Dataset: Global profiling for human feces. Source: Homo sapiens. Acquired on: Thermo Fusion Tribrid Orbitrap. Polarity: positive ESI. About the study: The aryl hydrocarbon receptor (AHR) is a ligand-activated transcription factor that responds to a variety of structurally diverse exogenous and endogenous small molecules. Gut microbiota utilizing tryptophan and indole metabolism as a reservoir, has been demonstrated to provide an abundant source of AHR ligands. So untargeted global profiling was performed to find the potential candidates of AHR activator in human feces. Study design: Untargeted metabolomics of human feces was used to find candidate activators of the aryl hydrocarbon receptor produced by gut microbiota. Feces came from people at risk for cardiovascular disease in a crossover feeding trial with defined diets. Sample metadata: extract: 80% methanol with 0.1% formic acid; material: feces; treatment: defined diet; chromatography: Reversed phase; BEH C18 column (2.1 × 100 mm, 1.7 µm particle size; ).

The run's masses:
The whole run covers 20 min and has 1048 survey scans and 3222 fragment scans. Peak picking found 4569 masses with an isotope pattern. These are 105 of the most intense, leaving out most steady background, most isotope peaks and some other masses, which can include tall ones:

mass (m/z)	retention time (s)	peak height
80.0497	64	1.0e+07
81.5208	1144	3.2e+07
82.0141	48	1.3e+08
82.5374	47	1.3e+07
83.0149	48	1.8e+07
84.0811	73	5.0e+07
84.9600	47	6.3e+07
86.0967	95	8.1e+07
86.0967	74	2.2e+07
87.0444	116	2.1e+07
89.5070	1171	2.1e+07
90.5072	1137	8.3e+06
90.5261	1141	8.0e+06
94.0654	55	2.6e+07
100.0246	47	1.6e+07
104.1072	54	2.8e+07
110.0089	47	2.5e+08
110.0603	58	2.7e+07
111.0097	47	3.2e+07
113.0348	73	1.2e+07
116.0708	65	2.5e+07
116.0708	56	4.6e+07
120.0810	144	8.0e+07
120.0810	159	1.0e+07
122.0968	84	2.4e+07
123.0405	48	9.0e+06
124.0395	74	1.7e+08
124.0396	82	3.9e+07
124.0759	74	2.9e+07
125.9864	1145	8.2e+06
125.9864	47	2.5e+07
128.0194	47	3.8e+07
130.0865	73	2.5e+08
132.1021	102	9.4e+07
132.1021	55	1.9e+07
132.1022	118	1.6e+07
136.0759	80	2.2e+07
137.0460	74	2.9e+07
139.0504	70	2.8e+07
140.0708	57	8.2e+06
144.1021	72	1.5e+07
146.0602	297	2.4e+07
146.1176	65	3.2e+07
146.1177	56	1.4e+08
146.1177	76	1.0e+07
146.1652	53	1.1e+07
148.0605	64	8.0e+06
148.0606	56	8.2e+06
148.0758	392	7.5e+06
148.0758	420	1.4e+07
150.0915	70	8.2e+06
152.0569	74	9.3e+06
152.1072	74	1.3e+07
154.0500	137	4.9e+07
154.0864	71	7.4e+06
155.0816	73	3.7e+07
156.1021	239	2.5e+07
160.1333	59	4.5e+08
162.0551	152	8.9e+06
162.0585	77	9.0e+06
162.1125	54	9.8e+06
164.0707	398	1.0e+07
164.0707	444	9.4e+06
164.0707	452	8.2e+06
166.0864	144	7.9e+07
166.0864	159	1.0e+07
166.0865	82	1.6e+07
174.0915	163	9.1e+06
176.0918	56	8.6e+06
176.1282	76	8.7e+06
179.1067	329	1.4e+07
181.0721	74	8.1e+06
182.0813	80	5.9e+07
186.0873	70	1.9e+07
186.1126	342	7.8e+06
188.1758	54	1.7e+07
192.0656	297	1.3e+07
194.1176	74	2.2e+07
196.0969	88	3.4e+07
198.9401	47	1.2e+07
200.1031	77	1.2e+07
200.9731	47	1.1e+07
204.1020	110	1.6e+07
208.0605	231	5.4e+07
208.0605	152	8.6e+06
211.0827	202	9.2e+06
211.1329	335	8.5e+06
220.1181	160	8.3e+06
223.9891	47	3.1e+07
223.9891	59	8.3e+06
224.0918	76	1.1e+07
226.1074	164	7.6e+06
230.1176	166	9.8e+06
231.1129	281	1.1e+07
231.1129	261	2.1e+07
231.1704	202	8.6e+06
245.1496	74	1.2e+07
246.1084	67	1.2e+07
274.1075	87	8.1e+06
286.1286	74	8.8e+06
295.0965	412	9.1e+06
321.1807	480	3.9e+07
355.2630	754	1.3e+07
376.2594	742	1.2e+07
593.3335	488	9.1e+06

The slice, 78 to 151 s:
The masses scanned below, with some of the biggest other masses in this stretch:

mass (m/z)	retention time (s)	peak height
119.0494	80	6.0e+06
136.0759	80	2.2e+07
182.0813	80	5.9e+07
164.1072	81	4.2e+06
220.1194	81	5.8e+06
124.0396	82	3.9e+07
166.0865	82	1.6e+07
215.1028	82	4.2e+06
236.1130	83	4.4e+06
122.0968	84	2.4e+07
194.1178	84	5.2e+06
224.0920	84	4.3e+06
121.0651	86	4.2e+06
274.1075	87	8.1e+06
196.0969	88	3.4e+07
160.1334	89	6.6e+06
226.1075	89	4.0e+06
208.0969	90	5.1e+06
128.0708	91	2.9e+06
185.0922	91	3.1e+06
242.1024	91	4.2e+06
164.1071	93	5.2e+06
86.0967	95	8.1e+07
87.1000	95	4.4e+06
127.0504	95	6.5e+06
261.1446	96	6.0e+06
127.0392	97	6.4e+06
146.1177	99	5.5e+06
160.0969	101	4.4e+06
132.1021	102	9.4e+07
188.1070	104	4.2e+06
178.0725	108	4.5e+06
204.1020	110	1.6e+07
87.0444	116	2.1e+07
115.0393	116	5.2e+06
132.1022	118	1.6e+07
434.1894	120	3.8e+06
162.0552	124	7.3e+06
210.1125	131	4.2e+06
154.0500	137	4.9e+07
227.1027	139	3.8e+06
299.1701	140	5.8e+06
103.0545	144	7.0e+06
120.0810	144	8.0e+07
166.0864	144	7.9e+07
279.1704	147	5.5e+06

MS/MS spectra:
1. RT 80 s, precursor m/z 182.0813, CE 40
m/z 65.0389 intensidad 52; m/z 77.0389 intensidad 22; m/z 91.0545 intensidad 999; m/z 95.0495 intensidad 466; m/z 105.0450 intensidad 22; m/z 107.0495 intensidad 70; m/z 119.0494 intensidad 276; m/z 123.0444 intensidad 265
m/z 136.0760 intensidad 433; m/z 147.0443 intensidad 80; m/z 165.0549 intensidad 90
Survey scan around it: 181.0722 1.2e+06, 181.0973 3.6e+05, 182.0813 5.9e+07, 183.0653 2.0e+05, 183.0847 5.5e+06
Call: [M+H]+, C9H11NO3, NC(Cc1ccc(O)cc1)C(=O)O, Tyrosine [level 2] Stereochemistry is not determined. Belongs to Carboxylic acids and derivatives.
Fragment ions:
165.0549 = C9H9O3+
147.0443 = C9H7O2+
136.0760 = C8H10NO+ tyrosine immonium
123.0444 = C7H7O2+
119.0494 = C8H7O+
107.0495 = C7H7O+ hydroxybenzyl
95.0495 = C6H7O+
91.0545 = C7H7+ benzyl/tropylium
77.0389 = C6H5+ phenyl
65.0389 = C5H5+

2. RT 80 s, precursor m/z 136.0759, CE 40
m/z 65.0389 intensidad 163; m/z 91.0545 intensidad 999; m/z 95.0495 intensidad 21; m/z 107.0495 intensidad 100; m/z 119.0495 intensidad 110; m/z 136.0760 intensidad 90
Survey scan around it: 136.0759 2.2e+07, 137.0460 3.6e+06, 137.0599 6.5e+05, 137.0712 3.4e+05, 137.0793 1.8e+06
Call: Appears at about the same time as scan 1, which has this ion among its fragments, so it may be a piece formed before the scan. From this scan alone: Ion formula C8H10NO+; adduct and structure open. (p = 1.00). Likely class: Phenols. Possibly formed in the source.
Fragment ions:
136.0760 = C8H10NO+ precursor
119.0495 = C8H7O+
107.0495 = C7H7O+
91.0545 = C7H7+
65.0389 = C5H5+

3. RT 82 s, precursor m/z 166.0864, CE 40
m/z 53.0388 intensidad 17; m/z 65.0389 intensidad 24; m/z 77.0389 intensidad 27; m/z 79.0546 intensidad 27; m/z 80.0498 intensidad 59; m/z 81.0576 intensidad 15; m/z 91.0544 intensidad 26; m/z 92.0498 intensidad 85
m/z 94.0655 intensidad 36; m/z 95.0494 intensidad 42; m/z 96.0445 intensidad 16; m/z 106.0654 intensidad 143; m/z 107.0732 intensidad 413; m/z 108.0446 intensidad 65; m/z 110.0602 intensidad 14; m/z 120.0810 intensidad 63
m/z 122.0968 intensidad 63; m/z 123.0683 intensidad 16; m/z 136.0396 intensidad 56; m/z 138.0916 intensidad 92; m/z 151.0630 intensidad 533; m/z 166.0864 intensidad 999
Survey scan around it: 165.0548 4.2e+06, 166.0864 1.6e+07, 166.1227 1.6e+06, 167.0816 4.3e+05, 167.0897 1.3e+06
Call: Likely formula C9H11NO2 ([M+H]+, ion C9H12NO2+). (p = 0.97).
Fragment ions:
166.0864 = C9H12NO2+ precursor
151.0630 = C8H9NO2+•
138.0916 = C8H12NO+
136.0396 = C7H6NO2+
122.0968 = C8H12N+
120.0810 = C8H10N+
108.0446 = C6H6NO+
107.0732 = C7H9N+•
106.0654 = C7H8N+
95.0494 = C6H7O+
94.0655 = C6H8N+
92.0498 = C6H6N+
91.0544 = C7H7+
80.0498 = C5H6N+
79.0546 = C6H7+
77.0389 = C6H5+
65.0389 = C5H5+

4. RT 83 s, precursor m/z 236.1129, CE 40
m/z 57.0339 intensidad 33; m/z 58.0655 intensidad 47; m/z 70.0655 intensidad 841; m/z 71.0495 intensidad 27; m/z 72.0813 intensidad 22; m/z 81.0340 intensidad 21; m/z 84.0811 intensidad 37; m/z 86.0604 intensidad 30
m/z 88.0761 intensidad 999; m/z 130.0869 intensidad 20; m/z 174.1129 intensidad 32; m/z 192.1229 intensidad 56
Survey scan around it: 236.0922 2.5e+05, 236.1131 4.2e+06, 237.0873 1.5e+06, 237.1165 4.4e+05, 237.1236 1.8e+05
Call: Ion formula C9H18NO6+; adduct and structure open. (p = 0.97).
Fragment ions:
192.1229 = C8H18NO4+
88.0761 = C4H10NO+
70.0655 = C4H8N+
58.0655 = C3H8N+

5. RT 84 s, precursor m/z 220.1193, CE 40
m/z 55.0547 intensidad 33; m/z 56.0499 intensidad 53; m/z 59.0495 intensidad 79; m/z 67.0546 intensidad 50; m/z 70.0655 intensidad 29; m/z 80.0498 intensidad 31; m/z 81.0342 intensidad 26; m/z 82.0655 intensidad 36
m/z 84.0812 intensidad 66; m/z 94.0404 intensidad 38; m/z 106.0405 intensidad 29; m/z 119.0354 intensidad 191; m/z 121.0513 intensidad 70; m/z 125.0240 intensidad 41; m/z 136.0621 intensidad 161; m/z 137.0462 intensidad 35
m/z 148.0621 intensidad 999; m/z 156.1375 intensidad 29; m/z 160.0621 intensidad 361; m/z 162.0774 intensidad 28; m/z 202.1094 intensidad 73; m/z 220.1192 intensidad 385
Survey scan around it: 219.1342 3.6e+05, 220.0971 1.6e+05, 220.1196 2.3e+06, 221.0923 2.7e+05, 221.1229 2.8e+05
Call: Tentatively Zeatin, CC(=CCNc1nc[nH]c2ncnc1-2)CO (C10H13N5O, [M+H]+). (p = 0.55). Likely class: Imidazopyrimidines.
Fragment ions:
220.1192 = C10H14N5O+ precursor
202.1094 = C10H12N5+
160.0621 = C7H6N5+
148.0621 = C6H6N5+
136.0621 = C5H6N5+
121.0513 = C5H5N4+
119.0354 = C5H3N4+
84.0812 = C5H10N+
67.0546 = C5H7+
59.0495 = C3H7O+
56.0499 = C3H6N+
Chance of each structure for C10H13N5O [M+H]+:
Zeatin, CC(=CCNc1nc[nH]c2ncnc1-2)CO: 0.55
3-ethyl-1-(7H-purin-6-yl)azetidin-3-ol, CCC1(O)CN(c2ncnc3nc[nH]c23)C1: 0.09
not listed: 0.36

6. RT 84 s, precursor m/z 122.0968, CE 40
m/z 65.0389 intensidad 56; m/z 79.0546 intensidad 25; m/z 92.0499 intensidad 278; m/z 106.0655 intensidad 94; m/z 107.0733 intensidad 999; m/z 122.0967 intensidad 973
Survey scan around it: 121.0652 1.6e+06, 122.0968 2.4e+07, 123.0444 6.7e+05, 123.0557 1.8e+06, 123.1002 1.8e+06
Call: Likely formula C8H11N ([M+H]+, ion C8H12N+). (p = 0.94).
Fragment ions:
122.0967 = C8H12N+ precursor
107.0733 = C7H9N+•
106.0655 = C7H8N+
92.0499 = C6H6N+
65.0389 = C5H5+

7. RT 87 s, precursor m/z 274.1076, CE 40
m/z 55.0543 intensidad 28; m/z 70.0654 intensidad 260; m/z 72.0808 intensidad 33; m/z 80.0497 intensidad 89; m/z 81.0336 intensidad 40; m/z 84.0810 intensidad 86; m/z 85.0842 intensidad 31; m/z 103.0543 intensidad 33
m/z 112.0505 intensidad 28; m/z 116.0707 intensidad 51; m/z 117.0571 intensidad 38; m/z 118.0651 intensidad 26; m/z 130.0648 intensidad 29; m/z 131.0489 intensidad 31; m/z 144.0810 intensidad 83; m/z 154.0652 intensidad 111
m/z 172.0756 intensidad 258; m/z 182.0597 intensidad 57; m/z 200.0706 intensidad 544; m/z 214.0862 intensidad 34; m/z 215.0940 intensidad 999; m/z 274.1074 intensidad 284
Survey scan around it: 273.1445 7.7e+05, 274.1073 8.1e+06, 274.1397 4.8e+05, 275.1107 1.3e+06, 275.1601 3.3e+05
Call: Best formula C15H15NO4 as [M+H]+; not identified further.
Fragment ions:
274.1074 = C15H16NO4+ precursor
215.0940 = C13H13NO2+•
200.0706 = C12H10NO2+
182.0597 = C12H8NO+
172.0756 = C11H10NO+
154.0652 = C11H8N+
144.0810 = C10H10N+
116.0707 = C5H10NO2+
84.0810 = C5H10N+
81.0336 = C5H5O+
80.0497 = C5H6N+
70.0654 = C4H8N+

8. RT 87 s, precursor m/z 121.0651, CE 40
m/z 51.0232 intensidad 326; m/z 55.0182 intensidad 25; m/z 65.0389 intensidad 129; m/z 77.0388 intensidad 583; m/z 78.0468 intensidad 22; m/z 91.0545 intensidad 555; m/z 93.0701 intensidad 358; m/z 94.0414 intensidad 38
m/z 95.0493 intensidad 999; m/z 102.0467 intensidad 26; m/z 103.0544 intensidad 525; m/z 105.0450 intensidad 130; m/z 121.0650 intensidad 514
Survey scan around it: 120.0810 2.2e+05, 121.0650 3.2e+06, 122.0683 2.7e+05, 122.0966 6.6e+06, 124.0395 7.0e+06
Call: Ion formula C8H9O+; adduct and structure open. (p = 1.00).
Fragment ions:
121.0650 = C8H9O+ precursor
103.0544 = C8H7+
95.0493 = C6H7O+
93.0701 = C7H9+
91.0545 = C7H7+
77.0388 = C6H5+
65.0389 = C5H5+
51.0232 = C4H3+

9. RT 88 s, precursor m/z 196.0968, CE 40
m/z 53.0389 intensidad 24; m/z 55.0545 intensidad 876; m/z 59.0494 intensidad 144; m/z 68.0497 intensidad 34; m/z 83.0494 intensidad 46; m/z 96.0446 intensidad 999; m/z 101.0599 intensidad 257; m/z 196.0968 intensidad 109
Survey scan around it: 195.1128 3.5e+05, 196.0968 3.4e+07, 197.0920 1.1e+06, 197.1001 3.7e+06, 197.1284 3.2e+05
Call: Ion formula C10H14NO3+; adduct and structure open. (p = 0.99).
Fragment ions:
196.0968 = C10H14NO3+ precursor
101.0599 = C5H9O2+
96.0446 = C5H6NO+
83.0494 = C5H7O+
59.0494 = C3H7O+
55.0545 = C4H7+
Chance of each structure for C10H13NO3 [M+H]+:
5-(4-oxo-1-pyridinyl)pentanoic acid, O=C(O)CCCCn1ccc(=O)cc1: 0.14
O=C([O-])CCCC[n+]1cccc(O)c1 (in silico): 0.03
not listed: 0.83

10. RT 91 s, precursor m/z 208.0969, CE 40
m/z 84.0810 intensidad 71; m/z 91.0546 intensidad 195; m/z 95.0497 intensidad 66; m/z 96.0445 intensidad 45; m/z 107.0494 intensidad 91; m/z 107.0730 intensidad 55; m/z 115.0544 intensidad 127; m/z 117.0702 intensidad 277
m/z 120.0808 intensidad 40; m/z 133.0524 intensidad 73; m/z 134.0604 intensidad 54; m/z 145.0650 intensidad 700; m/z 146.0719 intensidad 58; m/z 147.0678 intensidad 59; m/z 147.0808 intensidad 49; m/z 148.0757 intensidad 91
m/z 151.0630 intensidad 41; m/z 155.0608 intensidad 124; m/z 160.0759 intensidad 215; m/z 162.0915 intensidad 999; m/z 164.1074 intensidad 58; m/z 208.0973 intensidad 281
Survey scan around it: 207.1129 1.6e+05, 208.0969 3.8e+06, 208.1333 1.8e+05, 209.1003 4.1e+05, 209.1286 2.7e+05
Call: Likely formula C11H13NO3 ([M+H]+, ion C11H14NO3+). (p = 0.96).
Fragment ions:
208.0973 = C11H14NO3+ precursor
164.1074 = C10H14NO+
162.0915 = C10H12NO+
160.0759 = C10H10NO+
148.0757 = C9H10NO+
147.0808 = C10H11O+
145.0650 = C10H9O+
134.0604 = C8H8NO+
120.0808 = C8H10N+
117.0702 = C9H9+
115.0544 = C9H7+
107.0494 = C7H7O+
96.0445 = C5H6NO+
95.0497 = C6H7O+
91.0546 = C7H7+
84.0810 = C5H10N+

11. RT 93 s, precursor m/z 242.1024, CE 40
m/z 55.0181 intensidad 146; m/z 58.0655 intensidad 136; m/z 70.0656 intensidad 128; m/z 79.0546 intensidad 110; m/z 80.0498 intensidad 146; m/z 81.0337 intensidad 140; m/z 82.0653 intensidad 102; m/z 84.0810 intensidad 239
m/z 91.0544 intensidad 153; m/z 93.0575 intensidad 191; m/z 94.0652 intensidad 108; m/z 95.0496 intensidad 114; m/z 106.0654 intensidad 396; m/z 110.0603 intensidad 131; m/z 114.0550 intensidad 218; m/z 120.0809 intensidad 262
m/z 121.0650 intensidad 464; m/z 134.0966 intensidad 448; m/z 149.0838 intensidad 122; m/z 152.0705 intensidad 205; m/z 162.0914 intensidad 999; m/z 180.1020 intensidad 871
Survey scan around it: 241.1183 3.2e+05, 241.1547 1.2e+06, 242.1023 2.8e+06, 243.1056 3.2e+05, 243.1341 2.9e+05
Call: Best ion formula, uncertain: C11H16NO5+. (p = 0.70).
Fragment ions:
180.1020 = C10H14NO2+
162.0914 = C10H12NO+
152.0705 = C8H10NO2+
149.0838 = C9H11NO+•
134.0966 = C9H12N+
121.0650 = C8H9O+
120.0809 = C8H10N+
114.0550 = C5H8NO2+
110.0603 = C6H8NO+
106.0654 = C7H8N+
95.0496 = C6H7O+
94.0652 = C6H8N+
93.0575 = C6H7N+•
91.0544 = C7H7+
84.0810 = C5H10N+
82.0653 = C5H8N+
81.0337 = C5H5O+
80.0498 = C5H6N+
79.0546 = C6H7+
70.0656 = C4H8N+
58.0655 = C3H8N+
55.0181 = C3H3O+

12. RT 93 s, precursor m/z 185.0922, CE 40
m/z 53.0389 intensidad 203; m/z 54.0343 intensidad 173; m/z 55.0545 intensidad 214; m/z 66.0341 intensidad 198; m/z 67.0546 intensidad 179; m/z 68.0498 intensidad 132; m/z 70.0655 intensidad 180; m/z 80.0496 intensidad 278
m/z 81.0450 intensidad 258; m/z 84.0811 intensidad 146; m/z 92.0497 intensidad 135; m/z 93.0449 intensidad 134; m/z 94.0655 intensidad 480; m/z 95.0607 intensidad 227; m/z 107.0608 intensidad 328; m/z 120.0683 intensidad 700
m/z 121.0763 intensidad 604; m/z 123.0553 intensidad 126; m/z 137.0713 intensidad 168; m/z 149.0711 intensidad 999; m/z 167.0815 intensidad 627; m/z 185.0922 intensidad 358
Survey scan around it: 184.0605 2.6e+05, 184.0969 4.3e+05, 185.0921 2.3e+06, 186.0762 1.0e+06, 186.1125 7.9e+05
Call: Likely formula C8H12N2O3 ([M+H]+, ion C8H13N2O3+). (p = 0.92).
Fragment ions:
185.0922 = C8H13N2O3+ precursor
167.0815 = C8H11N2O2+
149.0711 = C8H9N2O+
137.0713 = C7H9N2O+
123.0553 = C6H7N2O+
121.0763 = C7H9N2+
120.0683 = C7H8N2+•
107.0608 = C6H7N2+
95.0607 = C5H7N2+
94.0655 = C6H8N+
93.0449 = C5H5N2+
92.0497 = C6H6N+
84.0811 = C5H10N+
81.0450 = C4H5N2+
80.0496 = C5H6N+
70.0655 = C4H8N+
68.0498 = C4H6N+
67.0546 = C5H7+
66.0341 = C4H4N+
55.0545 = C4H7+
54.0343 = C3H4N+
53.0389 = C4H5+
Chance of each structure for C8H12N2O3 [M+H]+:
3-[3-(hydroxymethyl)pyrazin-2-yl]propane-1,2-diol, OCc1nccnc1CC(O)CO: 0.23
OCCc1ncc(CO)nc1CO (in silico): 0.07
3-[5-(hydroxymethyl)pyrazin-2-yl]propane-1,2-diol, OCc1cnc(CC(O)CO)cn1: 0.05
[5,6-bis(hydroxymethyl)-3-methylpyrazin-2-yl]methanol, Cc1nc(CO)c(CO)nc1CO: 0.03
1-[5-(2-hydroxyethyl)pyrazin-2-yl]ethane-1,2-diol, OCCc1cnc(C(O)CO)cn1 (in silico): 0.03
not listed: 0.59

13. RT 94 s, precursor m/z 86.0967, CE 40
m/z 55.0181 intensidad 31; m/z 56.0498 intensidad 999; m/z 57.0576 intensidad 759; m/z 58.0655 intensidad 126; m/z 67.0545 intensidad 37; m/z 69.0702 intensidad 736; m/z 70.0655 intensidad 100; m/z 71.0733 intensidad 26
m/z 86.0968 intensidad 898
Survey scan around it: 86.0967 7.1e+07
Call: Ion formula C5H12N+; adduct and structure open. Possibly formed in the source. (p = 1.00).
Fragment ions:
86.0968 = C5H12N+ precursor
70.0655 = C4H8N+
69.0702 = C5H9+
58.0655 = C3H8N+
56.0498 = C3H6N+

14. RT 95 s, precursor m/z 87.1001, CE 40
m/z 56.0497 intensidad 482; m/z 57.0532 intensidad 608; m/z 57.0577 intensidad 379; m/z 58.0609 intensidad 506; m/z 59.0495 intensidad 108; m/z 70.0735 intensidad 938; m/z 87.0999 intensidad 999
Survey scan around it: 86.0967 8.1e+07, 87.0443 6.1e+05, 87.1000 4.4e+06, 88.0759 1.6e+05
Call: Ion formula C5H12N+; adduct and structure open. The selected precursor is its M+1 isotope peak.

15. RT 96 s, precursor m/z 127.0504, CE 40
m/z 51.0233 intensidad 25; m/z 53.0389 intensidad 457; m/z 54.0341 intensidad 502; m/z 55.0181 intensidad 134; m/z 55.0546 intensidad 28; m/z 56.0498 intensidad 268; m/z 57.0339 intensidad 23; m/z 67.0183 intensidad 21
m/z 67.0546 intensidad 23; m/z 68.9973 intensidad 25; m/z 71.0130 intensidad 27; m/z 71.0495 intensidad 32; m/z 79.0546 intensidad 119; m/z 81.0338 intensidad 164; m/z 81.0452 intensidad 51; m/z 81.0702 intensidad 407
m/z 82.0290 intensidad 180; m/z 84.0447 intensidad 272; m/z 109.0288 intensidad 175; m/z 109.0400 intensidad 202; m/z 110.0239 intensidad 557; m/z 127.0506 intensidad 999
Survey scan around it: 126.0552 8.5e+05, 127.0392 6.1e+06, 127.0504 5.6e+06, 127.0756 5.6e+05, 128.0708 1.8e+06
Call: Ion formula C5H7N2O2+; adduct and structure open. (p = 0.99).
Fragment ions:
127.0506 = C5H7N2O2+ precursor
110.0239 = C5H4NO2+
109.0400 = C5H5N2O+
84.0447 = C4H6NO+
82.0290 = C4H4NO+
81.0452 = C4H5N2+
71.0495 = C4H7O+
71.0130 = C3H3O2+
68.9973 = C3HO2+
57.0339 = C3H5O+
56.0498 = C3H6N+
55.0546 = C4H7+
55.0181 = C3H3O+
54.0341 = C3H4N+
53.0389 = C4H5+
51.0233 = C4H3+

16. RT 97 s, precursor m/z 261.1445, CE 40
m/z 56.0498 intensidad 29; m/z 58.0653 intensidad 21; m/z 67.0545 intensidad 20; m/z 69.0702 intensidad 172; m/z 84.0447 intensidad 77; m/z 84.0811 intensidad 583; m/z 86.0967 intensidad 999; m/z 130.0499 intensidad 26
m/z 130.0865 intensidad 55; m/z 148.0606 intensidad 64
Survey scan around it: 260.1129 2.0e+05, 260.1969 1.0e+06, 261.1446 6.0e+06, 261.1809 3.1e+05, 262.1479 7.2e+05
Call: Tentative: Leu-Glu (C11H20N2O5, [M+H]+), CC(C)CC(N)C(=O)NC(CCC(=O)O)C(=O)O, or a close isomer. Belongs to Carboxylic acids and derivatives.
Fragment ions:
148.0606 = C5H10NO4+
130.0865 = C6H12NO2+
130.0499 = C5H8NO3+
86.0967 = C5H12N+
84.0811 = C5H10N+
84.0447 = C4H6NO+
69.0702 = C5H9+

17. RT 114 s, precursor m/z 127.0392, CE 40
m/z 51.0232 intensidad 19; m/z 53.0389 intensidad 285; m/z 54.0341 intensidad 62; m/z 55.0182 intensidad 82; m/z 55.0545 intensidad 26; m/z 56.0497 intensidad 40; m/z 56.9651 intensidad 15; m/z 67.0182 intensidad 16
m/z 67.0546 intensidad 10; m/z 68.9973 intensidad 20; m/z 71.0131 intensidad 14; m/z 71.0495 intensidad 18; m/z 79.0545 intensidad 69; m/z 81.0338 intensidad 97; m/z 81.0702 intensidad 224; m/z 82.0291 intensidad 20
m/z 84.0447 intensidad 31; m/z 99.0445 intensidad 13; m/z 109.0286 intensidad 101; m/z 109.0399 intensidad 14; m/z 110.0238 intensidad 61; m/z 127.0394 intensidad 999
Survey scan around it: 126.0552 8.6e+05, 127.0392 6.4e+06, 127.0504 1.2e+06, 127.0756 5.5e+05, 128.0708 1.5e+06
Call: Ion formula C6H7O3+; adduct and structure open. (p = 1.00). Likely class: Pyrans.
Fragment ions:
127.0394 = C6H7O3+ precursor
109.0286 = C6H5O2+
99.0445 = C5H7O2+
81.0338 = C5H5O+
71.0495 = C4H7O+
71.0131 = C3H3O2+
68.9973 = C3HO2+
67.0182 = C4H3O+
55.0545 = C4H7+
55.0182 = C3H3O+
53.0389 = C4H5+
51.0232 = C4H3+

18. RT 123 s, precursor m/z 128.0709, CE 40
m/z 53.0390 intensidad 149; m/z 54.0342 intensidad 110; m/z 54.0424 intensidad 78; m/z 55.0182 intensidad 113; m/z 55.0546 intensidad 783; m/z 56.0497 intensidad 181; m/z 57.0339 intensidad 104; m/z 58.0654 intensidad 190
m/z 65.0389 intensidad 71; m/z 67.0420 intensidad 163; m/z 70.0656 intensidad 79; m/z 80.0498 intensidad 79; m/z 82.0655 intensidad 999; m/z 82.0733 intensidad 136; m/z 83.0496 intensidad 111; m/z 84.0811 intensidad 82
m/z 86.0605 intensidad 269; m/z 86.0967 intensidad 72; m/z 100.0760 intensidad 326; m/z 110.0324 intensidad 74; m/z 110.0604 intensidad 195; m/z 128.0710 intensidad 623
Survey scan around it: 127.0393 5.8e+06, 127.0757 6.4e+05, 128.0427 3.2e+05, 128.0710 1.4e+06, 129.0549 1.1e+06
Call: Ion formula C6H10NO2+; adduct and structure open. (p = 0.99).
Fragment ions:
128.0710 = C6H10NO2+ precursor
110.0604 = C6H8NO+
100.0760 = C5H10NO+
86.0605 = C4H8NO+
84.0811 = C5H10N+
83.0496 = C5H7O+
82.0655 = C5H8N+
80.0498 = C5H6N+
70.0656 = C4H8N+
65.0389 = C5H5+
58.0654 = C3H8N+
57.0339 = C3H5O+
56.0497 = C3H6N+
55.0546 = C4H7+
55.0182 = C3H3O+
54.0342 = C3H4N+
53.0390 = C4H5+

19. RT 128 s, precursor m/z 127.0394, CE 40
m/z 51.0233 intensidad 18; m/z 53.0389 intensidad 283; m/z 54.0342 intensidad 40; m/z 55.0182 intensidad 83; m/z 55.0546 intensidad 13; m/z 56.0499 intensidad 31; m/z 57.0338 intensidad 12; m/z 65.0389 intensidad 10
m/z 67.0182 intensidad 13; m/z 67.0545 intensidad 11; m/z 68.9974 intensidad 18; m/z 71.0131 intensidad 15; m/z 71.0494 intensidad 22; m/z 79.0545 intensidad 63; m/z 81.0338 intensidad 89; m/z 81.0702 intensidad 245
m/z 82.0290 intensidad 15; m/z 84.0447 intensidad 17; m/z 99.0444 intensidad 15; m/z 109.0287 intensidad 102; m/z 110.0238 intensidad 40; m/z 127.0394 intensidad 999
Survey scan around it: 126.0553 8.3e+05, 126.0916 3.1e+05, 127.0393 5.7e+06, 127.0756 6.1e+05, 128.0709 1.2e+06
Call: Ion formula C6H7O3+; adduct and structure open. (p = 1.00). Likely class: Pyrans.
Fragment ions:
127.0394 = C6H7O3+ precursor
109.0287 = C6H5O2+
99.0444 = C5H7O2+
81.0338 = C5H5O+
71.0494 = C4H7O+
71.0131 = C3H3O2+
68.9974 = C3HO2+
67.0182 = C4H3O+
57.0338 = C3H5O+
55.0546 = C4H7+
55.0182 = C3H3O+
53.0389 = C4H5+
51.0233 = C4H3+

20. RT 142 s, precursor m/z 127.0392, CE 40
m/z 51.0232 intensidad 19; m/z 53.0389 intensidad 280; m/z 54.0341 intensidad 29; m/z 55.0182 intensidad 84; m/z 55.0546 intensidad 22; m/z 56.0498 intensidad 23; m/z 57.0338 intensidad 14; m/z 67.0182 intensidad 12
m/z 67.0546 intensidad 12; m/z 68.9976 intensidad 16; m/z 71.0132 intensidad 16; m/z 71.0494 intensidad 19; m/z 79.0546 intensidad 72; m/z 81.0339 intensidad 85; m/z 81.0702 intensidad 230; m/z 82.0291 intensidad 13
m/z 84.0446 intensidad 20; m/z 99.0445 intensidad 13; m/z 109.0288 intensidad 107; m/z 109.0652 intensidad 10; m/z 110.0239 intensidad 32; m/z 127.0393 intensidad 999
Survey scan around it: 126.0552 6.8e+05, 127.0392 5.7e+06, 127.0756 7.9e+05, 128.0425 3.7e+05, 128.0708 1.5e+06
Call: Ion formula C6H7O3+; adduct and structure open. (p = 1.00). Likely class: Pyrans.
Fragment ions:
127.0393 = C6H7O3+ precursor
109.0288 = C6H5O2+
99.0445 = C5H7O2+
81.0339 = C5H5O+
71.0494 = C4H7O+
71.0132 = C3H3O2+
68.9976 = C3HO2+
67.0182 = C4H3O+
57.0338 = C3H5O+
55.0546 = C4H7+
55.0182 = C3H3O+
53.0389 = C4H5+
51.0232 = C4H3+

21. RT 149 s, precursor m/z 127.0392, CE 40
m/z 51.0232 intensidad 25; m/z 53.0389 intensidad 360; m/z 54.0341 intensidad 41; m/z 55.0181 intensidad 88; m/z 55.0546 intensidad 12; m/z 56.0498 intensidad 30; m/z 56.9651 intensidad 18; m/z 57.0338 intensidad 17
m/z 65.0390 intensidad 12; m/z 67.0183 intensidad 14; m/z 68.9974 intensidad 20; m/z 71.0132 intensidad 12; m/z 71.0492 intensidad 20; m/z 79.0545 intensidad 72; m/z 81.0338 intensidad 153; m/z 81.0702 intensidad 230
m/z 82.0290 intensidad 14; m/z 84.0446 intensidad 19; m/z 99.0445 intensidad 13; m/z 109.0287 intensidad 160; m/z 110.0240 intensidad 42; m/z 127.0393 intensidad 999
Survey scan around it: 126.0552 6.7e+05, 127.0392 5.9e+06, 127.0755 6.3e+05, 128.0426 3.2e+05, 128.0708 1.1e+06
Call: Ion formula C6H7O3+; adduct and structure open. (p = 1.00). Likely class: Pyrans.
Fragment ions:
127.0393 = C6H7O3+ precursor
109.0287 = C6H5O2+
81.0338 = C5H5O+
71.0492 = C4H7O+
68.9974 = C3HO2+
67.0183 = C4H3O+
57.0338 = C3H5O+
55.0181 = C3H3O+
53.0389 = C4H5+
51.0232 = C4H3+

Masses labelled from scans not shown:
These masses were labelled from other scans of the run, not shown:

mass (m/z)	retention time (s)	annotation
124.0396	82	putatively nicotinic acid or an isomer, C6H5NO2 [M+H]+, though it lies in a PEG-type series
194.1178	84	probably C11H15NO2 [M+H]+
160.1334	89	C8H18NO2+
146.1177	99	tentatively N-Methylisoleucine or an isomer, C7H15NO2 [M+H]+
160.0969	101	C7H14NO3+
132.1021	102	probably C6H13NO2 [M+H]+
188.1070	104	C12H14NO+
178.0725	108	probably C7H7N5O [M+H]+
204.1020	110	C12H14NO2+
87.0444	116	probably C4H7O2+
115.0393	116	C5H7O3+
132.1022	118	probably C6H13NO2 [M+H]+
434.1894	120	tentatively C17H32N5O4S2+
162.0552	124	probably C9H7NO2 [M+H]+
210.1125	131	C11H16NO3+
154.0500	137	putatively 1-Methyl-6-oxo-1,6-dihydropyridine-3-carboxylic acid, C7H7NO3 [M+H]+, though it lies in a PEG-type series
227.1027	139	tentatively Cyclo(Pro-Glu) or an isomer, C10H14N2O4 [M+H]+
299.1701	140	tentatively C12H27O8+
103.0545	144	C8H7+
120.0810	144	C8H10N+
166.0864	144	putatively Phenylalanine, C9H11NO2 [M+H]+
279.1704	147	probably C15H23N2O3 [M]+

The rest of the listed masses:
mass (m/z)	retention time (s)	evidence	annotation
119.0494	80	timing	probably an in-source fragment of the molecule that gives 182.0813 (putatively Tyrosine)
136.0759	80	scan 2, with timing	C8H10NO+, probably an in-source fragment of the molecule that gives 182.0813 (putatively Tyrosine)
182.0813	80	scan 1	putatively Tyrosine, C9H11NO3 [M+H]+
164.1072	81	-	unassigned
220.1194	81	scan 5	tentatively Zeatin, C10H13N5O [M+H]+
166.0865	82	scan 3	probably C9H11NO2 [M+H]+
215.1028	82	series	likely an ethoxylated polymer, in a series with steps of C2H4O
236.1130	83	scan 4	C9H18NO6+
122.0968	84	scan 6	probably C8H11N [M+H]+
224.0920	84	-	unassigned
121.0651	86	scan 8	C8H9O+
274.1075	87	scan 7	probably C15H15NO4 [M+H]+
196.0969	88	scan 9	C10H14NO3+
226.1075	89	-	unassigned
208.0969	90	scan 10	probably C11H13NO3 [M+H]+
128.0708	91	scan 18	C6H10NO2+, in a PEG-type series, so probably a contaminant
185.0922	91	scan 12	probably C8H12N2O3 [M+H]+
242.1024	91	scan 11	tentatively C11H16NO5+, in a PEG-type series, so probably a contaminant
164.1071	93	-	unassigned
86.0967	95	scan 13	C5H12N+
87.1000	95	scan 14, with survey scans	probably an isotope peak of 86.0967
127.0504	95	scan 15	C5H7N2O2+
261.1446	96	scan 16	tentatively Leu-Glu or an isomer, C11H20N2O5 [M+H]+
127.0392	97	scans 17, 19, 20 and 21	C6H7O3+

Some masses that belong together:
- At 80 s, 3 masses probably come from one molecule, putatively Tyrosine (C9H11NO3): 182.0813 [M+H]+, 119.0494 fragment and 136.0759 fragment.